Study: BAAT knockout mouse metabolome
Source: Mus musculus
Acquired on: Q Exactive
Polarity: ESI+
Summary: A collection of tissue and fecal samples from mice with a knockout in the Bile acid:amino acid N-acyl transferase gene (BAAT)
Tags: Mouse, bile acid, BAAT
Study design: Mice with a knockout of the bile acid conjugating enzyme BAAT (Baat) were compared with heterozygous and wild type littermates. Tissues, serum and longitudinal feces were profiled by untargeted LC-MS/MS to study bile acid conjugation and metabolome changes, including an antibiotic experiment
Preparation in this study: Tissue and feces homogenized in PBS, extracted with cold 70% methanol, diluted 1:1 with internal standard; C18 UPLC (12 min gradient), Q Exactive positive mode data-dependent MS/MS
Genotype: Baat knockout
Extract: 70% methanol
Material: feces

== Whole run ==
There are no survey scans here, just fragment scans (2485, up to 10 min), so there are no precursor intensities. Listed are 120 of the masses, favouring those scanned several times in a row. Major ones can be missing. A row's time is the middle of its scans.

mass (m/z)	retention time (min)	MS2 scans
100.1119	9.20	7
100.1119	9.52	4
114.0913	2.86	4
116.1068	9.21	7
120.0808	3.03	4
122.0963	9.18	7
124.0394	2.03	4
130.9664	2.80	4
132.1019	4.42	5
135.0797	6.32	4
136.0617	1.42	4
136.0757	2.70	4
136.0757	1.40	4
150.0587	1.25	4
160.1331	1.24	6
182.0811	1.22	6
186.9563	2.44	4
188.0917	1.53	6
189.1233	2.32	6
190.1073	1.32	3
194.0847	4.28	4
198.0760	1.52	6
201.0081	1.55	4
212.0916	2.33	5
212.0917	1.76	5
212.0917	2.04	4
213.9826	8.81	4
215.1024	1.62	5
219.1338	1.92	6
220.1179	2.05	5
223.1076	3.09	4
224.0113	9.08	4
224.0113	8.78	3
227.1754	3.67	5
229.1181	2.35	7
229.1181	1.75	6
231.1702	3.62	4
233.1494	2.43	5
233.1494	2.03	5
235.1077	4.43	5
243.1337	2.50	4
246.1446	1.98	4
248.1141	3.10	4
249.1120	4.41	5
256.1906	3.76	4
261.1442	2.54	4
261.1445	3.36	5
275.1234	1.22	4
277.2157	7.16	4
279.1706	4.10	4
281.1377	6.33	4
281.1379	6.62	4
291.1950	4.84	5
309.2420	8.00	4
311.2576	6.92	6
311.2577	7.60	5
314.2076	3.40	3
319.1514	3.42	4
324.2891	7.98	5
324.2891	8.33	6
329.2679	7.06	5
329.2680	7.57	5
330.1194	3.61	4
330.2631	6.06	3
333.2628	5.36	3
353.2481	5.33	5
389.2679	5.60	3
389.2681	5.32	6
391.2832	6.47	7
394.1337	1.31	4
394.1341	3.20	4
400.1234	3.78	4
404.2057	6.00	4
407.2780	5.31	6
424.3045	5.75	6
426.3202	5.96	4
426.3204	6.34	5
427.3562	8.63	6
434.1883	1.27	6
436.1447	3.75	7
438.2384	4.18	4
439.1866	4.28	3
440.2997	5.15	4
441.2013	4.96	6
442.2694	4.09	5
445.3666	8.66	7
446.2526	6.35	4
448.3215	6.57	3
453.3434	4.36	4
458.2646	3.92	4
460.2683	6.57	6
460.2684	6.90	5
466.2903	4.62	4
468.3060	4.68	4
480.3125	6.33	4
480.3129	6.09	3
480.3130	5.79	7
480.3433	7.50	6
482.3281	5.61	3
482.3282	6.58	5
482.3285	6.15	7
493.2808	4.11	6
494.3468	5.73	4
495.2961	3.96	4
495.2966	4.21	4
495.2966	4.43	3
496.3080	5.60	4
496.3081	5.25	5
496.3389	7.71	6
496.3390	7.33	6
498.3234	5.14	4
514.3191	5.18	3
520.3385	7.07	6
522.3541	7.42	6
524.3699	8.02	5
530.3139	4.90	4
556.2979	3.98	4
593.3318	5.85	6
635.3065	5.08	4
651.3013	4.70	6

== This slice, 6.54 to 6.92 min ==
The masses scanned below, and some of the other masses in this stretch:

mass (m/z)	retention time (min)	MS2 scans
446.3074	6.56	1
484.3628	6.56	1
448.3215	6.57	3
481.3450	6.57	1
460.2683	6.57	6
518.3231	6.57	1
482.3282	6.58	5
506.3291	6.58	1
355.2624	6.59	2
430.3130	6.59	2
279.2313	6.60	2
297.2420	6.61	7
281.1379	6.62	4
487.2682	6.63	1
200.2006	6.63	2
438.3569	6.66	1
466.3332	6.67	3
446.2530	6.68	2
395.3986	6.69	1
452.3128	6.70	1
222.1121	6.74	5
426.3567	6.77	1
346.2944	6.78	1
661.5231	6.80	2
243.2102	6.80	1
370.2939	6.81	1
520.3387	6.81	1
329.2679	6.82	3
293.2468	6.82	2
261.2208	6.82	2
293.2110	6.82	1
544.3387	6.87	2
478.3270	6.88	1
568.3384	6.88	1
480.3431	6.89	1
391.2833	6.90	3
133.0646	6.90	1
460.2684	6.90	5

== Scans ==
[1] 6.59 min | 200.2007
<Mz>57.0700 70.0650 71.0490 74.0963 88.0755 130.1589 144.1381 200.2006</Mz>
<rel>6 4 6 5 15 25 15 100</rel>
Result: Ion C12H26NO+, likely [M+H]+ of C12H25NO; structure open. Estimated probability 0.99.
Chance of each structure for C12H25NO [M+H]+:
  N,N-dibutylbutanamide, CCCCN(CCCC)C(=O)CCC, p=47%
  other, p=53%
Peak assignments:
  200.2006 = precursor
  144.1381 = C8H18NO+ loss of C4H8
  130.1589 = C8H20N+ loss of C4H6O
  88.0755 = C4H10NO+
  74.0963 = C4H12N+
  71.0490 = C4H7O+
  70.0650 = C4H8N+
  57.0700 = C4H9+

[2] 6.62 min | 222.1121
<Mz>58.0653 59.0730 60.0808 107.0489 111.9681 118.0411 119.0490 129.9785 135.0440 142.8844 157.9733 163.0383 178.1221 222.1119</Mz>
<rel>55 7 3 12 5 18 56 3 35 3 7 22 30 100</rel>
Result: Ion formula C12H16NO3+; adduct and structure open. Estimated probability 1.00.
Peak assignments:
  222.1119 = precursor
  178.1221 = C11H16NO+ loss of CO2
  163.0383 = C9H7O3+ loss of C3H9N
  135.0440 = C8H7O2+ loss of C4H9NO
  119.0490 = C8H7O+
  118.0411 = C8H6O+•
  107.0489 = C7H7O+
  60.0808 = C3H10N+
  58.0653 = C3H8N+

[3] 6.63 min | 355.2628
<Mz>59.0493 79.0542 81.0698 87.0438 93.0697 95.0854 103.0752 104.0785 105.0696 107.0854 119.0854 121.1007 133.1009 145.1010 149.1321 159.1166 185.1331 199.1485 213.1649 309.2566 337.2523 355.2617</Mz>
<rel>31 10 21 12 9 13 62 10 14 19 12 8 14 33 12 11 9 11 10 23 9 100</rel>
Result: Ion formula C24H35O2+; adduct and structure open. Estimated probability 1.00. Class: Steroids and steroid derivatives. May be an in-source fragment.
Peak assignments:
  355.2617 = precursor
  337.2523 = C24H33O+ loss of H2O
  309.2566 = C23H33+ loss of CH2O2
  199.1485 = C15H19+
  185.1331 = C14H17+
  159.1166 = C12H15+
  149.1321 = C11H17+
  145.1010 = C11H13+
  133.1009 = C10H13+
  121.1007 = C9H13+
  119.0854 = C9H11+
  107.0854 = C8H11+
  105.0696 = C8H9+
  103.0752 = C5H11O2+
  95.0854 = C7H11+
  93.0697 = C7H9+
  87.0438 = C4H7O2+
  81.0698 = C6H9+
  79.0542 = C6H7+
  59.0493 = C3H7O+

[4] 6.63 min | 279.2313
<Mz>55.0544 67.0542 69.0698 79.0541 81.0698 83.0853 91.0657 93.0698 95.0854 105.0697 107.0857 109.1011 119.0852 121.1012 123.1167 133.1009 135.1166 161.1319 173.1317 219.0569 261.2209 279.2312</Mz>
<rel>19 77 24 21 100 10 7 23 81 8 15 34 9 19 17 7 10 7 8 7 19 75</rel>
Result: Ion formula C18H31O2+; adduct and structure open. Estimated probability 1.00. Class: Fatty Acyls.
Peak assignments:
  279.2312 = precursor
  261.2209 = C18H29O+ loss of H2O
  161.1319 = C12H17+
  135.1166 = C10H15+
  133.1009 = C10H13+
  123.1167 = C9H15+
  121.1012 = C9H13+
  119.0852 = C9H11+
  109.1011 = C8H13+
  107.0857 = C8H11+
  105.0697 = C8H9+
  95.0854 = C7H11+
  93.0698 = C7H9+
  83.0853 = C6H11+
  81.0698 = C6H9+
  79.0541 = C6H7+
  69.0698 = C5H9+
  67.0542 = C5H7+
  55.0544 = C4H7+

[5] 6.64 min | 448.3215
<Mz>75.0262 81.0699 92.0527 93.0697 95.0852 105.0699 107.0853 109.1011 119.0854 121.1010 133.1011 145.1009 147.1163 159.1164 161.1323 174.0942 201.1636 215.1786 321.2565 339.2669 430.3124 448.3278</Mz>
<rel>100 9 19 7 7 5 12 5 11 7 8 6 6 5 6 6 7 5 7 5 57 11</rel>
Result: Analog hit: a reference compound | CSCCNC1CCC2(C)C(C1)CC(O)C1C2CC(O)C2(C)C(C(C)CCC(=O)O)CCC12 | [M+H]+ | delta -34.0055 | -H2O2. Ion C27H46NO2S+, neutral C27H45NO2S. Suggests H2O2 fewer. The link is tentative.
Peak assignments:
  448.3278 = precursor
  430.3124 = C27H44NOS+ loss of H2O
  321.2565 = C24H33+
  201.1636 = C15H21+
  161.1323 = C12H17+
  159.1164 = C12H15+
  147.1163 = C11H15+
  145.1009 = C11H13+
  133.1011 = C10H13+
  121.1010 = C9H13+
  119.0854 = C9H11+
  109.1011 = C8H13+
  107.0853 = C8H11+
  105.0699 = C8H9+
  95.0852 = C7H11+
  93.0697 = C7H9+
  92.0527 = C3H10NS+
  81.0699 = C6H9+
  75.0262 = C3H7S+

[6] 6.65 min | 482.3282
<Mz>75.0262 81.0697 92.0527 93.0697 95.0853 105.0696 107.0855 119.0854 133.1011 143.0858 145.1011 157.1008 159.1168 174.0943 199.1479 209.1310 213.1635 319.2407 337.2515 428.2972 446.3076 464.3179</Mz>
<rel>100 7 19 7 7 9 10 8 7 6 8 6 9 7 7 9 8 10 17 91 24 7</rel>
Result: Ion C27H48NO4S+, likely [M+H]+ of C27H47NO4S; structure open. Estimated probability 0.99. Class: Steroids and steroid derivatives.
Chance of each structure for C27H47NO4S [M+H]+:
  CSCCNC(=O)CCC(C)C1CCC2C3C(O)CC4CC(O)CCC4(C)C3CC(O)C12C, p=45%
  CSCCNC(=O)CCC(C)C1CCC2C3C(O)C(O)C4CC(O)CCC4(C)C3CCC12C, p=14%
  CSCCNC(=O)CCC(C)C1C(O)CC2C3C(O)CC4CC(O)CCC4(C)C3CCC21C (in silico), p=3%
  other, p=38%
Peak assignments:
  464.3179 = C27H46NO3S+ loss of H2O
  446.3076 = C27H44NO2S+ loss of 2 H2O
  428.2972 = C27H42NOS+ loss of 3 H2O
  337.2515 = C24H33O+
  319.2407 = C24H31+
  213.1635 = C16H21+
  199.1479 = C15H19+
  174.0943 = C8H16NOS+
  159.1168 = C12H15+
  157.1008 = C12H13+
  145.1011 = C11H13+
  143.0858 = C11H11+
  133.1011 = C10H13+
  119.0854 = C9H11+
  107.0855 = C8H11+
  105.0696 = C8H9+
  95.0853 = C7H11+
  93.0697 = C7H9+
  92.0527 = C3H10NS+
  81.0697 = C6H9+
  75.0262 = C3H7S+

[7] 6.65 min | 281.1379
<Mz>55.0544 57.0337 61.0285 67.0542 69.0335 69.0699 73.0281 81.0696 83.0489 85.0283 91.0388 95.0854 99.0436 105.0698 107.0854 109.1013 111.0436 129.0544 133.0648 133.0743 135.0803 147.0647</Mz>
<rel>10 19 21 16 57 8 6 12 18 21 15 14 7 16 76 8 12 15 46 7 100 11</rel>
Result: Ion formula C15H21O5+; adduct and structure open. Estimated probability 0.99.
Peak assignments:
  147.0647 = C6H11O4+
  135.0803 = C9H11O+
  133.0648 = C9H9O+
  129.0544 = C6H9O3+
  111.0436 = C6H7O2+
  109.1013 = C8H13+
  107.0854 = C8H11+
  105.0698 = C8H9+
  99.0436 = C5H7O2+
  95.0854 = C7H11+
  91.0388 = C3H7O3+
  85.0283 = C4H5O2+
  83.0489 = C5H7O+
  81.0696 = C6H9+
  73.0281 = C3H5O2+
  69.0699 = C5H9+
  69.0335 = C4H5O+
  67.0542 = C5H7+
  61.0285 = C2H5O2+
  57.0337 = C3H5O+
  55.0544 = C4H7+

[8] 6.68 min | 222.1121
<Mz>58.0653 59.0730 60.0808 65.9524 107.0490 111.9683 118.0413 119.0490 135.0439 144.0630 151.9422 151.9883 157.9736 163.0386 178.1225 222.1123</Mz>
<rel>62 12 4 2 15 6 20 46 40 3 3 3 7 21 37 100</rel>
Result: Ion formula C12H16NO3+; adduct and structure open. Estimated probability 1.00.
Peak assignments:
  222.1123 = precursor
  178.1225 = C11H16NO+ loss of CO2
  163.0386 = C9H7O3+ loss of C3H9N
  135.0439 = C8H7O2+ loss of C4H9NO
  119.0490 = C8H7O+
  118.0413 = C8H6O+•
  107.0490 = C7H7O+
  60.0808 = C3H10N+
  58.0653 = C3H8N+

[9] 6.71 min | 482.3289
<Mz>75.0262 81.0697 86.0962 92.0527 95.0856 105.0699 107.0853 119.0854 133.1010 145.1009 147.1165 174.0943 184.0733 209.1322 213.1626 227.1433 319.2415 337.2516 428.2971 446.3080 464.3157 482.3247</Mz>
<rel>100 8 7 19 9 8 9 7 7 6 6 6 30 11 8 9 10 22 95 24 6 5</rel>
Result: [M+H]+ of C27H47NO4S; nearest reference CSCCNC1CCC2(C)C(C1)CC(O)C1C2CC(O)C2(C)C(C(C)CCC(=O)O)CCC12, or a close isomer.
Peak assignments:
  482.3247 = precursor
  446.3080 = C27H44NO2S+ loss of 2 H2O
  337.2516 = C24H33O+
  319.2415 = C24H31+
  227.1433 = C16H19O+
  213.1626 = C16H21+
  209.1322 = C16H17+
  147.1165 = C11H15+
  145.1009 = C11H13+
  133.1010 = C10H13+
  119.0854 = C9H11+
  107.0853 = C8H11+
  105.0699 = C8H9+
  95.0856 = C7H11+
  92.0527 = C3H10NS+
  81.0697 = C6H9+
  75.0262 = C3H7S+

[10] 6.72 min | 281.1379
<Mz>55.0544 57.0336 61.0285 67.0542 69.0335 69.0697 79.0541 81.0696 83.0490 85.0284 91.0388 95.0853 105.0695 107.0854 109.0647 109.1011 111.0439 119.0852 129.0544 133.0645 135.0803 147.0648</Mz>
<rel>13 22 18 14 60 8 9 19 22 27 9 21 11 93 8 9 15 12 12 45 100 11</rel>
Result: Ion formula C15H21O5+; adduct and structure open. Estimated probability 0.99.
Peak assignments:
  147.0648 = C6H11O4+
  135.0803 = C9H11O+
  133.0645 = C9H9O+
  129.0544 = C6H9O3+
  119.0852 = C9H11+
  111.0439 = C6H7O2+
  109.1011 = C8H13+
  109.0647 = C7H9O+
  107.0854 = C8H11+
  105.0695 = C8H9+
  95.0853 = C7H11+
  91.0388 = C3H7O3+
  85.0284 = C4H5O2+
  83.0490 = C5H7O+
  81.0696 = C6H9+
  79.0541 = C6H7+
  69.0697 = C5H9+
  69.0335 = C4H5O+
  67.0542 = C5H7+
  61.0285 = C2H5O2+
  57.0336 = C3H5O+
  55.0544 = C4H7+

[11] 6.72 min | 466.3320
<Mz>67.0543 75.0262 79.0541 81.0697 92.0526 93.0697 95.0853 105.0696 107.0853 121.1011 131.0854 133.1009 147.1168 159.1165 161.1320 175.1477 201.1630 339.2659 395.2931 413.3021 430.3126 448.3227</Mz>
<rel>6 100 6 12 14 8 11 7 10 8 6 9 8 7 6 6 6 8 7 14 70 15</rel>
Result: Ion C27H48NO3S+, likely [M+H]+ of C27H47NO3S; structure open. Estimated probability 0.85.
Chance of each structure for C27H47NO3S [M+H]+:
  CSCCNC(=O)CCC(C)C1CCC2C3CCC4CC(O)CCC4(C)C3CC(O)C12C, p=16%
  CSCCNC(=O)CCC(C)C1CCC2C3C(O)CC4CC(O)CCC4(C)C3CCC12C, p=11%
  CSCCNC(=O)CCC(C)C1CCC2C3CC(O)C4CC(O)CCC4(C)C3CCC12C (in silico), p=3%
  other, p=70%
Peak assignments:
  448.3227 = C27H46NO2S+ loss of H2O
  430.3126 = C27H44NOS+ loss of 2 H2O
  201.1630 = C15H21+
  175.1477 = C13H19+
  161.1320 = C12H17+
  159.1165 = C12H15+
  147.1168 = C11H15+
  133.1009 = C10H13+
  131.0854 = C10H11+
  121.1011 = C9H13+
  107.0853 = C8H11+
  105.0696 = C8H9+
  95.0853 = C7H11+
  93.0697 = C7H9+
  92.0526 = C3H10NS+
  81.0697 = C6H9+
  79.0541 = C6H7+
  75.0262 = C3H7S+
  67.0543 = C5H7+

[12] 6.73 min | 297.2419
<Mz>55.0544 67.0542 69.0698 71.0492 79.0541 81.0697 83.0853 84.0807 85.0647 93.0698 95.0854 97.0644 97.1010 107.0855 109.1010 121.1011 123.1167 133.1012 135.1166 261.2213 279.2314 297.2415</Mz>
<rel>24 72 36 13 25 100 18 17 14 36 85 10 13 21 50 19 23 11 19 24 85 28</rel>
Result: C18H32O3, seen as [M+H]+: FA 18:2;O. The places of the oxygens and of any double bond are not determined.
Peak assignments:
  297.2415 = precursor
  279.2314 = C18H31O2+ loss of H2O
  261.2213 = C18H29O+ loss of 2 H2O
  135.1166 = C10H15+
  133.1012 = C10H13+
  123.1167 = C9H15+
  121.1011 = C9H13+
  109.1010 = C8H13+
  107.0855 = C8H11+
  97.1010 = C7H13+
  97.0644 = C6H9O+
  95.0854 = C7H11+
  93.0698 = C7H9+
  85.0647 = C5H9O+
  83.0853 = C6H11+
  81.0697 = C6H9+
  79.0541 = C6H7+
  71.0492 = C4H7O+
  69.0698 = C5H9+
  67.0542 = C5H7+
  55.0544 = C4H7+

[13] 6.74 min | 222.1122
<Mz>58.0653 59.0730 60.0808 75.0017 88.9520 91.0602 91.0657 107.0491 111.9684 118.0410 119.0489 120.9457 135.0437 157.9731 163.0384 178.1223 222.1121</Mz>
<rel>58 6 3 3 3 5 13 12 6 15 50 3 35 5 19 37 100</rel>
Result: Ion formula C12H16NO3+; adduct and structure open. Estimated probability 1.00.
Peak assignments:
  222.1121 = precursor
  178.1223 = C11H16NO+ loss of CO2
  163.0384 = C9H7O3+ loss of C3H9N
  135.0437 = C8H7O2+ loss of C4H9NO
  119.0489 = C8H7O+
  118.0410 = C8H6O+•
  107.0491 = C7H7O+
  60.0808 = C3H10N+
  58.0653 = C3H8N+

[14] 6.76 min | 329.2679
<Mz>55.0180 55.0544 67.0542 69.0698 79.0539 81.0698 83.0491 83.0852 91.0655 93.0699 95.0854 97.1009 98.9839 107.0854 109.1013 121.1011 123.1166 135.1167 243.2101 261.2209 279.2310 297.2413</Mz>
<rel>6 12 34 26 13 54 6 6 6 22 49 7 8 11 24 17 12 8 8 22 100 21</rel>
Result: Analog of FA 18:1;O2; mass difference +14.0157, +CH2. So [M+H]+ of C19H36O4. Treat the relationship as a lead only.
Peak assignments:
  279.2310 = C18H31O2+
  261.2209 = C18H29O+
  135.1167 = C10H15+
  123.1166 = C9H15+
  121.1011 = C9H13+
  109.1013 = C8H13+
  107.0854 = C8H11+
  97.1009 = C7H13+
  95.0854 = C7H11+
  93.0699 = C7H9+
  83.0852 = C6H11+
  83.0491 = C5H7O+
  81.0698 = C6H9+
  79.0539 = C6H7+
  69.0698 = C5H9+
  67.0542 = C5H7+
  55.0544 = C4H7+

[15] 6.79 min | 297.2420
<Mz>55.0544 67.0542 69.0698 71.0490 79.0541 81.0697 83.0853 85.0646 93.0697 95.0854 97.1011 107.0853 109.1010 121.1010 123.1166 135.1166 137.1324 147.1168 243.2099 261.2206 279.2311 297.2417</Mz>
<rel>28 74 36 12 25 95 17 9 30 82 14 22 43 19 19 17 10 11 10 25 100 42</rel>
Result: Ion formula C18H33O3+; adduct and structure open. Estimated probability 1.00.
Peak assignments:
  297.2417 = precursor
  279.2311 = C18H31O2+ loss of H2O
  261.2206 = C18H29O+ loss of 2 H2O
  243.2099 = C18H27+ loss of 3 H2O
  147.1168 = C11H15+
  137.1324 = C10H17+
  135.1166 = C10H15+
  123.1166 = C9H15+
  121.1010 = C9H13+
  109.1010 = C8H13+
  107.0853 = C8H11+
  97.1011 = C7H13+
  95.0854 = C7H11+
  93.0697 = C7H9+
  85.0646 = C5H9O+
  83.0853 = C6H11+
  81.0697 = C6H9+
  79.0541 = C6H7+
  71.0490 = C4H7O+
  69.0698 = C5H9+
  67.0542 = C5H7+
  55.0544 = C4H7+

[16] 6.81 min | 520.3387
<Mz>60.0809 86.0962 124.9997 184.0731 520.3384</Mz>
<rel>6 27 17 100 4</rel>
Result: [M+H]+ of LPC 18:2, C26H50NO7P (rule-based lipid annotation). Double-bond position and branching are not determined.
Peak assignments:
  520.3384 = precursor
  184.0731 = C5H15NO4P+
  124.9997 = C2H6O4P+
  86.0962 = C5H12N+
  60.0809 = C3H10N+

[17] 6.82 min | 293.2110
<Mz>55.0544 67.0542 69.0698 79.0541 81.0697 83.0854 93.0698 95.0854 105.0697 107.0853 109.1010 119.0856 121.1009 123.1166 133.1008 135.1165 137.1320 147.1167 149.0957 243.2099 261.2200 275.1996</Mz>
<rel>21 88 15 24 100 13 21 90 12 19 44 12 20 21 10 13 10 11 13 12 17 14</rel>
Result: Ion formula C18H29O3+; adduct and structure open. Estimated probability 1.00. Class: Fatty Acyls.
Peak assignments:
  275.1996 = C18H27O2+ loss of H2O
  149.0957 = C10H13O+
  147.1167 = C11H15+
  137.1320 = C10H17+
  135.1165 = C10H15+
  133.1008 = C10H13+
  123.1166 = C9H15+
  121.1009 = C9H13+
  119.0856 = C9H11+
  109.1010 = C8H13+
  107.0853 = C8H11+
  105.0697 = C8H9+
  95.0854 = C7H11+
  93.0698 = C7H9+
  83.0854 = C6H11+
  81.0697 = C6H9+
  79.0541 = C6H7+
  69.0698 = C5H9+
  67.0542 = C5H7+
  55.0544 = C4H7+

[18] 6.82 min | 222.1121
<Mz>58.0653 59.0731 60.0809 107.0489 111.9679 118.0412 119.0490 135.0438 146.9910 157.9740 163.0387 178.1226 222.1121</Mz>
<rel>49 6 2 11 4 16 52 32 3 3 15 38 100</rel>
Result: Ion formula C12H16NO3+; adduct and structure open. Estimated probability 1.00.
Peak assignments:
  222.1121 = precursor
  178.1226 = C11H16NO+ loss of CO2
  163.0387 = C9H7O3+ loss of C3H9N
  135.0438 = C8H7O2+ loss of C4H9NO
  119.0490 = C8H7O+
  118.0412 = C8H6O+•
  107.0489 = C7H7O+
  60.0809 = C3H10N+
  58.0653 = C3H8N+

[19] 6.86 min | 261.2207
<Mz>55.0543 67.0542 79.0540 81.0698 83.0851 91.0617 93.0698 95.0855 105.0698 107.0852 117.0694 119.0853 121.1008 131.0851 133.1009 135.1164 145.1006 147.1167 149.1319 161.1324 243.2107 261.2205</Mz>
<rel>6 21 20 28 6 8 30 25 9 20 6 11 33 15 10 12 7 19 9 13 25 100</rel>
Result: Ion formula C18H29O+; adduct and structure open. Estimated probability 1.00.
Peak assignments:
  261.2205 = precursor
  243.2107 = C18H27+ loss of H2O
  161.1324 = C12H17+
  149.1319 = C11H17+
  147.1167 = C11H15+
  145.1006 = C11H13+
  135.1164 = C10H15+
  133.1009 = C10H13+
  131.0851 = C10H11+
  121.1008 = C9H13+
  119.0853 = C9H11+
  117.0694 = C9H9+
  107.0852 = C8H11+
  105.0698 = C8H9+
  95.0855 = C7H11+
  93.0698 = C7H9+
  83.0851 = C6H11+
  81.0698 = C6H9+
  79.0540 = C6H7+
  67.0542 = C5H7+
  55.0543 = C4H7+

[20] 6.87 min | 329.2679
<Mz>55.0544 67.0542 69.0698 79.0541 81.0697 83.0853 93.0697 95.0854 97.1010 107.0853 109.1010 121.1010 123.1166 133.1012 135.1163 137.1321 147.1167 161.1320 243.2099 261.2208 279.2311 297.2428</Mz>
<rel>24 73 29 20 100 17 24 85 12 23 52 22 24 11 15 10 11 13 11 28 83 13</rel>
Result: Ion formula C19H37O4+; adduct and structure open. Estimated probability 1.00.
Peak assignments:
  297.2428 = C18H33O3+ loss of CH4O
  279.2311 = C18H31O2+
  261.2208 = C18H29O+
  243.2099 = C18H27+
  161.1320 = C12H17+
  147.1167 = C11H15+
  137.1321 = C10H17+
  135.1163 = C10H15+
  133.1012 = C10H13+
  123.1166 = C9H15+
  121.1010 = C9H13+
  109.1010 = C8H13+
  107.0853 = C8H11+
  97.1010 = C7H13+
  95.0854 = C7H11+
  93.0697 = C7H9+
  83.0853 = C6H11+
  81.0697 = C6H9+
  79.0541 = C6H7+
  69.0698 = C5H9+
  67.0542 = C5H7+
  55.0544 = C4H7+

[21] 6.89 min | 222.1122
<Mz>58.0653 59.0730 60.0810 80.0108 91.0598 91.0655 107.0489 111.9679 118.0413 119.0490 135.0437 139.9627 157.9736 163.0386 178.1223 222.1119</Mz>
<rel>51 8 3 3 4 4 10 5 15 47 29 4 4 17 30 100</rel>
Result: Ion formula C12H16NO3+; adduct and structure open. Estimated probability 1.00.
Peak assignments:
  222.1119 = precursor
  178.1223 = C11H16NO+ loss of CO2
  163.0386 = C9H7O3+ loss of C3H9N
  135.0437 = C8H7O2+ loss of C4H9NO
  119.0490 = C8H7O+
  118.0413 = C8H6O+•
  107.0489 = C7H7O+
  60.0810 = C3H10N+
  58.0653 = C3H8N+

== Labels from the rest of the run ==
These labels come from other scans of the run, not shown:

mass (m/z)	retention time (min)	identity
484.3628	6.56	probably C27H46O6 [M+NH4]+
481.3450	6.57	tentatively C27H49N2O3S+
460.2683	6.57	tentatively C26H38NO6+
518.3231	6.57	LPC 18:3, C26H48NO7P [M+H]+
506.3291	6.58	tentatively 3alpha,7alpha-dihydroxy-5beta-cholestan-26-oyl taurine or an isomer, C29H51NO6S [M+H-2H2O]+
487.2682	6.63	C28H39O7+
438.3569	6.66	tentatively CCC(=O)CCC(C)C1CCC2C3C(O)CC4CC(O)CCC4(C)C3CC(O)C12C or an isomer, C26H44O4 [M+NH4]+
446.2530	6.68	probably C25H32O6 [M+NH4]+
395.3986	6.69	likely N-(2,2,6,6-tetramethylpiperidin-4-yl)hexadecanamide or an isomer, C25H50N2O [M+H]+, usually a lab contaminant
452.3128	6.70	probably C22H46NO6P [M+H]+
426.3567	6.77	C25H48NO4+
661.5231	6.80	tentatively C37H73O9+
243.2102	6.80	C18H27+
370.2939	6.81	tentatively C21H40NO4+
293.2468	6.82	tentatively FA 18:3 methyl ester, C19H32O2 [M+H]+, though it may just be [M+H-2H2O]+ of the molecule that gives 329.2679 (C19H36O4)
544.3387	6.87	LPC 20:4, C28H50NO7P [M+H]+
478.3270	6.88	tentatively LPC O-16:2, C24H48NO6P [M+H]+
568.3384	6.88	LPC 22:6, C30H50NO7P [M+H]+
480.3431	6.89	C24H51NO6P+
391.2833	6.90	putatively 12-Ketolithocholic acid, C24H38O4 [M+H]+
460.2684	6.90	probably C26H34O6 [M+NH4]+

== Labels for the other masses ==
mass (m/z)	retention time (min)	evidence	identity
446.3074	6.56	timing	probably [M+H-2H2O]+ of the molecule that gives 482.3282 (C27H47NO4S)
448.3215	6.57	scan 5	probably C27H45NO2S [M+H]+
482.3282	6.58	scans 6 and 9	tentatively CSCCNC1CCC2(C)C(C1)CC(O)C1C2CC(O)C2(C)C(C(C)CCC(=O)O)CCC12 or an isomer, C27H47NO4S [M+H]+
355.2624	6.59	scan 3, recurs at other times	C24H35O2+ (perhaps background, or a peak's tail)
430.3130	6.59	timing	probably [M+H-2H2O]+ of the molecule that gives 466.3332 (C27H47NO3S)
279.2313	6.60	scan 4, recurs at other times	C18H31O2+ (perhaps background, or a peak's tail)
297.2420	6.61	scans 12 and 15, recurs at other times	putatively FA 18:2;O, C18H32O3 [M+H]+ (perhaps background, or a peak's tail)
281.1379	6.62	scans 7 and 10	C15H21O5+
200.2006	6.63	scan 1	probably C12H25NO [M+H]+
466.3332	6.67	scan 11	probably C27H47NO3S [M+H]+
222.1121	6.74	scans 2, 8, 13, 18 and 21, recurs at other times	C12H16NO3+ (perhaps background, or a peak's tail)
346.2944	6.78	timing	probably [M+NH4]+ of the molecule that gives 329.2679 (C19H36O4)
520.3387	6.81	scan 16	LPC 18:2, C26H50NO7P [M+H]+
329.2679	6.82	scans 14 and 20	probably C19H36O4 [M+H]+
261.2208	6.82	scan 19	C18H29O+
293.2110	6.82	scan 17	C18H29O3+
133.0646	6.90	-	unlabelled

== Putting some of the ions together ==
- At 6.58 min, 2 masses probably come from one molecule, tentatively CSCCNC1CCC2(C)C(C1)CC(O)C1C2CC(O)C2(C)C(C(C)CCC(=O)O)CCC12 or an isomer (C27H47NO4S): 482.3282 [M+H]+ and 446.3074 [M+H-2H2O]+.
- At 6.67 min, 2 masses probably come from one molecule, C27H47NO3S: 466.3332 [M+H]+ and 430.3130 [M+H-2H2O]+.
- At 6.82 min, 2 masses probably come from one molecule, C19H36O4: 329.2679 [M+H]+ and 346.2944 [M+NH4]+.